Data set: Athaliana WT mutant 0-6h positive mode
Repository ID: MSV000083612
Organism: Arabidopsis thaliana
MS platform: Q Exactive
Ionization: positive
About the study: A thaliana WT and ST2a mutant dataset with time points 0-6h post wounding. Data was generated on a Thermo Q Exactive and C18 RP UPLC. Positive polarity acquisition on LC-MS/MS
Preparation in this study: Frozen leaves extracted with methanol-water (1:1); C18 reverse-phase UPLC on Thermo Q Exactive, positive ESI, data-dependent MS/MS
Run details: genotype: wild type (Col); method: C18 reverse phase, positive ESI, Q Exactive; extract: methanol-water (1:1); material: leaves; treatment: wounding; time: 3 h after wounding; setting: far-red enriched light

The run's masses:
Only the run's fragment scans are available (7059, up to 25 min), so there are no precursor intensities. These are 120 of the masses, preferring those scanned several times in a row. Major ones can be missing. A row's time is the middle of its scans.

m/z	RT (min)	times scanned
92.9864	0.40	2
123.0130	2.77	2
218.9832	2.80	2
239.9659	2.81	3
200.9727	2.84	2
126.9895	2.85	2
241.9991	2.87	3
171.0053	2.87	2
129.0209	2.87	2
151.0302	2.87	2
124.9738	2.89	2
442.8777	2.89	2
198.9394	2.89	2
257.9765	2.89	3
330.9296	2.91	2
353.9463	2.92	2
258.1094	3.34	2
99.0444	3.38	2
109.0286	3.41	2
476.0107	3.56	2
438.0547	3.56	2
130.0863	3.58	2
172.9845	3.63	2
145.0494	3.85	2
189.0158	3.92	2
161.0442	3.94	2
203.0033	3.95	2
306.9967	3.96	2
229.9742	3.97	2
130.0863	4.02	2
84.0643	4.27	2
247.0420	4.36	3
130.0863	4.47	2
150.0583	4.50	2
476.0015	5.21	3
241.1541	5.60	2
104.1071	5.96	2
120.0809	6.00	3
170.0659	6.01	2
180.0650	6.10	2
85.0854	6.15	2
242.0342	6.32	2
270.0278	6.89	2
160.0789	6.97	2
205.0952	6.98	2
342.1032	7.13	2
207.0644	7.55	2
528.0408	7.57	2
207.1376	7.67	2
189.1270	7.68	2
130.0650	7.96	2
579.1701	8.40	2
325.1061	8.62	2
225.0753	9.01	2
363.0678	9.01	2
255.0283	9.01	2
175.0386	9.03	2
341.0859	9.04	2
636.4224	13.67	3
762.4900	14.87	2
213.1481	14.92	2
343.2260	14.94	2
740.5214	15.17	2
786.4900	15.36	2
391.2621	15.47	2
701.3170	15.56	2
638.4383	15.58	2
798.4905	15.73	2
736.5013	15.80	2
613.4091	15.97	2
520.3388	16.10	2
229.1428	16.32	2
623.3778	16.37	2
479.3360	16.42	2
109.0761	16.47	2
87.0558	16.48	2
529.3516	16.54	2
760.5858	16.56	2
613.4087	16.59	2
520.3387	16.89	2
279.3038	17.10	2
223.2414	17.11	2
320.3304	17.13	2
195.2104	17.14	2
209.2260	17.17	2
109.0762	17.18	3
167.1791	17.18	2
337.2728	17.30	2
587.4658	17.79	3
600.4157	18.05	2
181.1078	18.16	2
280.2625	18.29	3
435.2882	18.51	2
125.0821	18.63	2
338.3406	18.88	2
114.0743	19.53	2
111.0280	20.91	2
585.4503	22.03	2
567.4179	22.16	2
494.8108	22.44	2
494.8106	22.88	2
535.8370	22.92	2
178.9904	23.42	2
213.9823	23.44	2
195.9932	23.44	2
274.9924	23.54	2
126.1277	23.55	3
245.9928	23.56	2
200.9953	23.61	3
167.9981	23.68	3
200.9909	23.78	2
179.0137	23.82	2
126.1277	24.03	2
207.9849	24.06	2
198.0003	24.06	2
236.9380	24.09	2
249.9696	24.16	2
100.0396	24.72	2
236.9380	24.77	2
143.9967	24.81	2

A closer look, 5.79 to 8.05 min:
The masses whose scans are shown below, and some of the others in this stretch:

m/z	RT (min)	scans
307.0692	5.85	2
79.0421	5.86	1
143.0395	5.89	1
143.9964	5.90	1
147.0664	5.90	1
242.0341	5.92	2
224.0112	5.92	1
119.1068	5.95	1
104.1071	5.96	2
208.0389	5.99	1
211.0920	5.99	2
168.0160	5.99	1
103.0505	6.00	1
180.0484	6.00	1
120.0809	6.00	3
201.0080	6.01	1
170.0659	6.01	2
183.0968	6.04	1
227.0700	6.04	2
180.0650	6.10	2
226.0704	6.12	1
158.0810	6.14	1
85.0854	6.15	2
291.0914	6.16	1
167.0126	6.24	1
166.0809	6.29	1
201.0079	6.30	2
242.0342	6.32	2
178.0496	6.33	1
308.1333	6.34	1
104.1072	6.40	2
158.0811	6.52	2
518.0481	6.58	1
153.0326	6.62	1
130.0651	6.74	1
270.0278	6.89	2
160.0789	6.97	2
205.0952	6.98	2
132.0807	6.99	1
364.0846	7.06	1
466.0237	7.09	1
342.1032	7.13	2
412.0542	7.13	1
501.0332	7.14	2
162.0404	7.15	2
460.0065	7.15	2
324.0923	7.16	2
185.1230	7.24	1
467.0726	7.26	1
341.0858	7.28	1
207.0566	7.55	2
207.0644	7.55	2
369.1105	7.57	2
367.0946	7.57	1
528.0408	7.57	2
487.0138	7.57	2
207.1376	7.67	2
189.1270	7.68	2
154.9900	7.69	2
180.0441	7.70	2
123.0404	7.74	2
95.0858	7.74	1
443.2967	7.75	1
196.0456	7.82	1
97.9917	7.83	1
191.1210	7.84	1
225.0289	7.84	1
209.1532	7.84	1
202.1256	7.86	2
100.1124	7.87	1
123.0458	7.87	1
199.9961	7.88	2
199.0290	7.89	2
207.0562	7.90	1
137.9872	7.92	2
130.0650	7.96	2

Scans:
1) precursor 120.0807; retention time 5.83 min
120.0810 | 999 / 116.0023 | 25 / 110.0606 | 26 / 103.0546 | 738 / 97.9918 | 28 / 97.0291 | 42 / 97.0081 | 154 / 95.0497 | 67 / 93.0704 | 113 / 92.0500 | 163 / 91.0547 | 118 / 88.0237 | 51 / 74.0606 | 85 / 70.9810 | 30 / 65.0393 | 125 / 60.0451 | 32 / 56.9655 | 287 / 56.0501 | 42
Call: Ion formula probably C8H10N+. This spectrum alone may not be enough to confirm it.
Peak formulas, by exact mass:
  56.0501 = C3H6N+ (C5H4 lost)
  65.0393 = C5H5+ (C3H5N lost)
  91.0547 = C7H7+ (CH3N lost)
  92.0500 = C6H6N+ (C2H4 lost)
  93.0704 = C7H9+ (HCN lost)
  103.0546 = C8H7+ (NH3 lost)
  120.0810 = C8H10N+ (precursor)

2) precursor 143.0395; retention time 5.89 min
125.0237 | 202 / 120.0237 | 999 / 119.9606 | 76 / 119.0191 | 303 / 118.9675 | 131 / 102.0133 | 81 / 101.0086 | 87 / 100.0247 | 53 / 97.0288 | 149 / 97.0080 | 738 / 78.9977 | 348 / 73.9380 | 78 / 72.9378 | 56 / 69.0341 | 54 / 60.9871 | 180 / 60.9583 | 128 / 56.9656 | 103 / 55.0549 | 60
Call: Small ions: 69.0341 C4H5O+, 55.0549 C4H7+.

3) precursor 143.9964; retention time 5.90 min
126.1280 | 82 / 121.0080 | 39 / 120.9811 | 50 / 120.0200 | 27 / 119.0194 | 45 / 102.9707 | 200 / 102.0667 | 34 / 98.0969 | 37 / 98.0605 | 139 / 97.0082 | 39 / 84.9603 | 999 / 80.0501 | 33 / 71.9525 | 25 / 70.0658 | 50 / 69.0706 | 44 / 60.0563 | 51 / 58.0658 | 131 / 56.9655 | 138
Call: Likely inorganic or metal-containing ion.

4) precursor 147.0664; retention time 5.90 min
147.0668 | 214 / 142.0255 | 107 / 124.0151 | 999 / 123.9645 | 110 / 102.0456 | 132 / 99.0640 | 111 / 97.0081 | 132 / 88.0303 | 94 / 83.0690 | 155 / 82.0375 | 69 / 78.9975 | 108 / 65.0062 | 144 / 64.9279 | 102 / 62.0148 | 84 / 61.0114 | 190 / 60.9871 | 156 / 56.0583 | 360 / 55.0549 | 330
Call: Composition C6H12NOS+; not identified further. What was isolated is the M+1 isotope of that ion.

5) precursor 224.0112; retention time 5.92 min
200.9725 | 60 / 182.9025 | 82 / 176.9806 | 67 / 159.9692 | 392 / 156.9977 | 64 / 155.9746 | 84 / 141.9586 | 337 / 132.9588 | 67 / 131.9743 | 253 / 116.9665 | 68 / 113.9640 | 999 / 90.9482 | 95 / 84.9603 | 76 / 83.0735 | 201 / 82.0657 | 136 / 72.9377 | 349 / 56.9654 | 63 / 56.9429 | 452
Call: Likely inorganic or metal-containing ion.

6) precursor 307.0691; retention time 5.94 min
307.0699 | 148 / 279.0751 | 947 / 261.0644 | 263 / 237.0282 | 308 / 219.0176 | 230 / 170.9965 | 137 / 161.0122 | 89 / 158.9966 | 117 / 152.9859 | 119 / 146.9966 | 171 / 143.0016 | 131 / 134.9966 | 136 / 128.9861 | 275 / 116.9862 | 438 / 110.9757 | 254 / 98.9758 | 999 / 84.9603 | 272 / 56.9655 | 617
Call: Likely calcium adduct ion: CaC10H19O8+.

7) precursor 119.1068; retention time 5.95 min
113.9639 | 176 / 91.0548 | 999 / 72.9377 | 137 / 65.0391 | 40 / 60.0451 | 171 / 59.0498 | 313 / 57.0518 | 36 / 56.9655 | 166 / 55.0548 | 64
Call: Ion formula probably C6H15O2+. Some main peaks are unassigned, so the spectrum may be mixed.

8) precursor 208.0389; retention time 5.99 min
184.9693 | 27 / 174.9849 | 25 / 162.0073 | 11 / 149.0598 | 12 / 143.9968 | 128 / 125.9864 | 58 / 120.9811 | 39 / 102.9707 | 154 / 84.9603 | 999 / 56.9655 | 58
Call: Likely inorganic or metal-containing ion.

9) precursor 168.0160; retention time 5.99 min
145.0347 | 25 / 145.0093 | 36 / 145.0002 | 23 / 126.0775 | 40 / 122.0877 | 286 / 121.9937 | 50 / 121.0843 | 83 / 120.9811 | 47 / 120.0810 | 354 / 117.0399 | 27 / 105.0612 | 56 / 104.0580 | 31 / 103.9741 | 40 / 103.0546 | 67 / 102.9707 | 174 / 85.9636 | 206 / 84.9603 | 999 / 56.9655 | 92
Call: Likely inorganic or metal-containing ion. This scan alone may not settle the call.

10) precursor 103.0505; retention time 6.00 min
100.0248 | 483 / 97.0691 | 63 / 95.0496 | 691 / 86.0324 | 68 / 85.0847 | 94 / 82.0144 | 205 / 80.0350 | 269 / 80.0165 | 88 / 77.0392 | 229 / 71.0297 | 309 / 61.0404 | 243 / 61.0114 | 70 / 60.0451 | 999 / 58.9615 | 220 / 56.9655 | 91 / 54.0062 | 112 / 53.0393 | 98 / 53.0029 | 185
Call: Precursor loses C2H2O to 61.0404, HNCO to 60.0451. Small ions: 60.0451 C2H6NO+.

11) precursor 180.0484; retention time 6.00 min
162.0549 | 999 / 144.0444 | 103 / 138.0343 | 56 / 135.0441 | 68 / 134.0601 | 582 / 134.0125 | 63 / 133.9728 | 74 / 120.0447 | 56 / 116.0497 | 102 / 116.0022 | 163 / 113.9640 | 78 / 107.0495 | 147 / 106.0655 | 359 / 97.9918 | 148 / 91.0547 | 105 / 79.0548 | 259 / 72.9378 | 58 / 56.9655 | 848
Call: Ion formula probably C9H10NOS+. This ion alone may not settle the call.

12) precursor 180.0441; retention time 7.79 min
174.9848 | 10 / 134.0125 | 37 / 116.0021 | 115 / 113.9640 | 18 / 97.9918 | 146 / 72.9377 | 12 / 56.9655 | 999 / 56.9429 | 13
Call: Likely calcium adduct ion: CaC6H10N3O+.

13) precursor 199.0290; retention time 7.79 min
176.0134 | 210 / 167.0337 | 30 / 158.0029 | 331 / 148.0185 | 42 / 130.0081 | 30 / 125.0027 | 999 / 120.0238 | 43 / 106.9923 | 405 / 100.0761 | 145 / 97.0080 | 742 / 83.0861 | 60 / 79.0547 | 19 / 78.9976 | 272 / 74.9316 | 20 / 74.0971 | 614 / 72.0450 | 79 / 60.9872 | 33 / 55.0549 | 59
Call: Small ions: 72.0450 C3H6NO+, 55.0549 C4H7+.

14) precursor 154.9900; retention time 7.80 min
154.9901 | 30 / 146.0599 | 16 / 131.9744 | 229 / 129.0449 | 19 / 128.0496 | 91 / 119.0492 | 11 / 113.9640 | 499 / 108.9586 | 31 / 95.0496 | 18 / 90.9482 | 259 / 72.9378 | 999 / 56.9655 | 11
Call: Likely inorganic or metal-containing ion.

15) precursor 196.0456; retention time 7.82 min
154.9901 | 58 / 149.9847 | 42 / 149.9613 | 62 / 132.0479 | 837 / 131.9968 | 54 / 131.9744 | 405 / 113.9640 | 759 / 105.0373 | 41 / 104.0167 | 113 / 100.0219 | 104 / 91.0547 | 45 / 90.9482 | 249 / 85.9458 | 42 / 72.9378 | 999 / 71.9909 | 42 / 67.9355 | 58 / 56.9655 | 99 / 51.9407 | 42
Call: Ion C6H14NO2S2+, likely [M+H]+ of C6H13NO2S2; structure open. Some main peaks are unassigned, so the spectrum may be mixed.

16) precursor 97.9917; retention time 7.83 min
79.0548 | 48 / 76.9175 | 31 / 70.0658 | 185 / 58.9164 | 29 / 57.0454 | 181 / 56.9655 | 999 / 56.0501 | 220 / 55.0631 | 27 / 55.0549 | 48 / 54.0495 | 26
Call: Unassigned.

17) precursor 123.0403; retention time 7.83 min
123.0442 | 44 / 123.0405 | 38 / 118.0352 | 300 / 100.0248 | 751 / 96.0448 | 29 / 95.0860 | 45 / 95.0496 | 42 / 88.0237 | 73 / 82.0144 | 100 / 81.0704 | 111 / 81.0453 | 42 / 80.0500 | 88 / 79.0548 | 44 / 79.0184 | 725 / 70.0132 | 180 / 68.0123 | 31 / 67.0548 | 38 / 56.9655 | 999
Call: No confident match or formula.

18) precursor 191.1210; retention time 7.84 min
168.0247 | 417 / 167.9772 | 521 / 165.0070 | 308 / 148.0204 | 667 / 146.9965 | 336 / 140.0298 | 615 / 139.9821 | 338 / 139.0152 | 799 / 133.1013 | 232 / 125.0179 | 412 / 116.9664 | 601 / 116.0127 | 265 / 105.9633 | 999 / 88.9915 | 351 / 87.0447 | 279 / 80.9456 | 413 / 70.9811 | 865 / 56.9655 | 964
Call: Ion formula probably C8H19N2OS+. This ion alone may not settle the call. Some main peaks are unassigned, so the spectrum may be mixed.

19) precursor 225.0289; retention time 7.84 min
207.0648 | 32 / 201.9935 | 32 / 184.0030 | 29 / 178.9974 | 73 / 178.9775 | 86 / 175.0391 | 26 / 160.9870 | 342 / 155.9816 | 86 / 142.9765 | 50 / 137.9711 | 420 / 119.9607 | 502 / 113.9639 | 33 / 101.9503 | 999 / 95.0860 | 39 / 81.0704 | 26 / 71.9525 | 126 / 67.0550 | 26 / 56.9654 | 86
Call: Likely inorganic or metal-containing ion.

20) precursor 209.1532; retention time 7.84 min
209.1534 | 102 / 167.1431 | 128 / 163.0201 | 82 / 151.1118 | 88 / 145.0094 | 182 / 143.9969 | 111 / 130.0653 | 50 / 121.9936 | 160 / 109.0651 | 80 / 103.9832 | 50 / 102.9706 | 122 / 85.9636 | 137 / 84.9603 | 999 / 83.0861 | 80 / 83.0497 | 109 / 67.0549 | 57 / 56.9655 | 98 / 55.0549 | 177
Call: Ion formula probably C13H21O2+. Some main peaks are unassigned, so the spectrum may be mixed.

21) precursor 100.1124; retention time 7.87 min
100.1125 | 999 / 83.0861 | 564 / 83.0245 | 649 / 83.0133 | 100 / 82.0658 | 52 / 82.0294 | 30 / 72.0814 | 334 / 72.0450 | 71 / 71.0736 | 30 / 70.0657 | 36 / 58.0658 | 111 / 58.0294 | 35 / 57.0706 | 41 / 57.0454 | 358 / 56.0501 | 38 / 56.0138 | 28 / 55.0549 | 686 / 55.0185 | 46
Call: Ion C6H14N+, likely [M+H]+ of C6H13N; structure open.
Peak formulas, by exact mass:
  55.0549 = C4H7+ (C2H7N lost)
  56.0501 = C3H6N+ (C3H8 lost)
  57.0706 = C4H9+ (C2H5N lost)
  58.0658 = C3H8N+ (C3H6 lost)
  70.0657 = C4H8N+ (C2H6 lost)
  72.0814 = C4H10N+ (C2H4 lost)
  83.0861 = C6H11+ (NH3 lost)
  100.1125 = C6H14N+ (precursor)
Possible structures for C6H13N [M+H]+ (probability):
  Cyclohexylamine, NC1CCCCC1 (40%)
  other (60%)

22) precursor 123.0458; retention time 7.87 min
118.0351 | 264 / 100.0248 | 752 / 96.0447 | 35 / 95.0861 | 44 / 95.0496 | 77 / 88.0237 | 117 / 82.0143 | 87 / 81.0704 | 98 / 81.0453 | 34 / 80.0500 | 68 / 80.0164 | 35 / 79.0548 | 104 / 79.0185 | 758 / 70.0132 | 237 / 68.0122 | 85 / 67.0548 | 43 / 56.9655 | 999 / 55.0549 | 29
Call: Small ions: 95.0496 C6H7O+, 79.0548 C6H7+, 79.0185 C5H3O+.

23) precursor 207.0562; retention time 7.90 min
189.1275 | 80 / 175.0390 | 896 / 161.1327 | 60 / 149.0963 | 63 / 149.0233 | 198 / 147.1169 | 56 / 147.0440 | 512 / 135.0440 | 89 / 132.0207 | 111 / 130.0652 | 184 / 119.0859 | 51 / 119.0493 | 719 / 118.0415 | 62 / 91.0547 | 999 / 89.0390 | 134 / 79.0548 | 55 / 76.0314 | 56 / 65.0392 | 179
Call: Small ions: 130.0652 C9H8N+, 119.0859 C9H11+, 91.0547 C7H7+, 89.0390 C7H5+, 79.0548 C6H7+, 65.0392 C5H5+. Commonly read as 130.0652 (indole methylene), 91.0547 (benzyl or tropylium), though other structures fit.

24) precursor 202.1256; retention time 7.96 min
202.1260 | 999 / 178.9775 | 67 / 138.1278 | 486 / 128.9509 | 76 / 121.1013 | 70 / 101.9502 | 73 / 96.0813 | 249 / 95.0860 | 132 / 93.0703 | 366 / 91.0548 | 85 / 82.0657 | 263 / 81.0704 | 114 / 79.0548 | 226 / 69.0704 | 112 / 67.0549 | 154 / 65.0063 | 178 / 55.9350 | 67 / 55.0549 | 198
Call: Tentatively 9-methanesulfinylnonanenitrile, C[S+]([O-])CCCCCCCCC#N (C10H19NOS, [M+H]+).
Peak formulas, by exact mass:
  55.0549 = C4H7+
  65.0063 = CH5OS+
  67.0549 = C5H7+
  69.0704 = C5H9+
  79.0548 = C6H7+
  81.0704 = C6H9+
  82.0657 = C5H8N+
  91.0548 = C7H7+
  93.0703 = C7H9+
  95.0860 = C7H11+
  96.0813 = C6H10N+
  121.1013 = C9H13+
  138.1278 = C9H16N+ (CH4OS lost)
  202.1260 = C10H20NOS+ (precursor)
Possible structures for C10H19NOS [M+H]+ (probability):
  9-methanesulfinylnonanenitrile, C[S+]([O-])CCCCCCCCC#N (66%)
  other (34%)

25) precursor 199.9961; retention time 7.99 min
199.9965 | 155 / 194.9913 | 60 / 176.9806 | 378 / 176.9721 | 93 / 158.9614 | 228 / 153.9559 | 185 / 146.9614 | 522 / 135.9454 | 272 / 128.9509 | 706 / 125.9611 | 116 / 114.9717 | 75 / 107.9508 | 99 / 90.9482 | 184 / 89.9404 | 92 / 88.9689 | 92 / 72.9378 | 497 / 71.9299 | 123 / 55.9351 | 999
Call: Likely inorganic or metal-containing ion.

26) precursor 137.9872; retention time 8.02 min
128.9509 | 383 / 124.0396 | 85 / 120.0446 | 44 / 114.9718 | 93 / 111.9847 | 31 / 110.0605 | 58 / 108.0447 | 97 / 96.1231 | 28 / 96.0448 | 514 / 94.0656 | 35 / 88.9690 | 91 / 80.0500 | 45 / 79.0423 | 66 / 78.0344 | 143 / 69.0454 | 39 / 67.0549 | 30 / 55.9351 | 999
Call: Likely inorganic or metal-containing ion.

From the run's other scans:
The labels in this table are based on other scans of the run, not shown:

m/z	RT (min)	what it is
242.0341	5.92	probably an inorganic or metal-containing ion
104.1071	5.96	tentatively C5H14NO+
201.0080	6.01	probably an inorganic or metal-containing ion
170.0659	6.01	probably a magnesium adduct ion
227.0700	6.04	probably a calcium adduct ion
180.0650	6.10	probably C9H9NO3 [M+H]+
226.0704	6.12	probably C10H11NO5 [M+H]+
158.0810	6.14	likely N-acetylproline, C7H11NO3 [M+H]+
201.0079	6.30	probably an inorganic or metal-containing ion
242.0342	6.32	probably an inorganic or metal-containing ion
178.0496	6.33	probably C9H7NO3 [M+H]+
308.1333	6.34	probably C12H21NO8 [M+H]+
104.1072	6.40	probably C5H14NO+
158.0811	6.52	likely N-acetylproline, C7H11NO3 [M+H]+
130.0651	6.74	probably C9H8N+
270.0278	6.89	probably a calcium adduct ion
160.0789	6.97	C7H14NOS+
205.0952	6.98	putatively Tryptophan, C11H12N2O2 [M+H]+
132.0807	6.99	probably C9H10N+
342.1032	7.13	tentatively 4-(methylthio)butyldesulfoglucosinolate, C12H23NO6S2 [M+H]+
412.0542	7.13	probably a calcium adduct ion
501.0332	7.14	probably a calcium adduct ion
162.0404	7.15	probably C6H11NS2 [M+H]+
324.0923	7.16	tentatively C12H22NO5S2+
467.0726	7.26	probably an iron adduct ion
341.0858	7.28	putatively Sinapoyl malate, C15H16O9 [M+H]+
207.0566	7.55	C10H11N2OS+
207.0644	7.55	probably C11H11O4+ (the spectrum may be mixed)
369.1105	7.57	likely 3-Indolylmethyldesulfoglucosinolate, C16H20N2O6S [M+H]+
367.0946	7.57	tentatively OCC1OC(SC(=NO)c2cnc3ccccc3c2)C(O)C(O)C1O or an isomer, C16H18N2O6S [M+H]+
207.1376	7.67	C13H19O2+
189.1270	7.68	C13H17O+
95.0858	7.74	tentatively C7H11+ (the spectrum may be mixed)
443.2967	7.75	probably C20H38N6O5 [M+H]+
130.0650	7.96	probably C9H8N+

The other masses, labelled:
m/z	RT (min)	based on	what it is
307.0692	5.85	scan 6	probably a calcium adduct ion
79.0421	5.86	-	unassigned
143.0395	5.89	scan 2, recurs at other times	unassigned (perhaps background, or a peak's tail)
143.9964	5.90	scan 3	probably an inorganic or metal-containing ion
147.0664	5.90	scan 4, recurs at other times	perhaps an isotope peak of C6H12NOS+ (perhaps background, or a peak's tail)
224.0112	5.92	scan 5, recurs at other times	probably an inorganic or metal-containing ion (perhaps background, or a peak's tail)
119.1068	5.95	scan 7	tentatively C6H15O2+ (the spectrum may be mixed)
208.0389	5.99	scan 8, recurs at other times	probably an inorganic or metal-containing ion (perhaps background, or a peak's tail)
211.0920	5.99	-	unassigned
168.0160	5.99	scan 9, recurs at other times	probably an inorganic or metal-containing ion (perhaps background, or a peak's tail)
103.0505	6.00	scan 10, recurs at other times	unassigned (perhaps background, or a peak's tail)
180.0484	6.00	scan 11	tentatively C9H10NOS+
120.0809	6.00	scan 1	tentatively C8H10N+
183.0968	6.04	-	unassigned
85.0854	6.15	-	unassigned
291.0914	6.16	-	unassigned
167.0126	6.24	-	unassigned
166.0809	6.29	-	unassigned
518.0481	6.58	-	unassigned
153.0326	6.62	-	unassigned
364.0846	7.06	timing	probably [M+Na]+ of the molecule that gives 342.1032 (tentatively 4-(methylthio)butyldesulfoglucosinolate)
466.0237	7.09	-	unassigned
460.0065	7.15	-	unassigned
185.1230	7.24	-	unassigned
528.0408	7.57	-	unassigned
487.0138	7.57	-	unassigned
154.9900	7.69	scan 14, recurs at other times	probably an inorganic or metal-containing ion (perhaps background, or a peak's tail)
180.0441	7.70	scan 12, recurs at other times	probably a calcium adduct ion (perhaps background, or a peak's tail)
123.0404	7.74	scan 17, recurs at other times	unassigned (perhaps background, or a peak's tail)
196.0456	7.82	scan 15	probably C6H13NO2S2 [M+H]+ (the spectrum may be mixed)
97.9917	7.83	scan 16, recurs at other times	unassigned (perhaps background, or a peak's tail)
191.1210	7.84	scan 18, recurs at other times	tentatively C8H19N2OS+ (the spectrum may be mixed) (perhaps background, or a peak's tail)
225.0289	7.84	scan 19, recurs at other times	probably an inorganic or metal-containing ion (perhaps background, or a peak's tail)
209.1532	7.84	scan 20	tentatively C13H21O2+ (the spectrum may be mixed)
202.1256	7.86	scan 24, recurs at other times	tentatively 9-methanesulfinylnonanenitrile, C10H19NOS [M+H]+ (perhaps background, or a peak's tail)
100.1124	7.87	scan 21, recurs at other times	probably C6H13N [M+H]+ (perhaps background, or a peak's tail)
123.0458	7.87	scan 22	unassigned
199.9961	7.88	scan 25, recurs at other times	probably an inorganic or metal-containing ion (perhaps background, or a peak's tail)
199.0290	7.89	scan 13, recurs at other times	unassigned (perhaps background, or a peak's tail)
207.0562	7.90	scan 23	unassigned
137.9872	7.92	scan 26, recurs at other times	probably an inorganic or metal-containing ion (perhaps background, or a peak's tail)

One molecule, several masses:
- At 7.13 min, 2 masses probably come from one molecule, tentatively 4-(methylthio)butyldesulfoglucosinolate (C12H23NO6S2): 342.1032 [M+H]+ and 364.0846 [M+Na]+.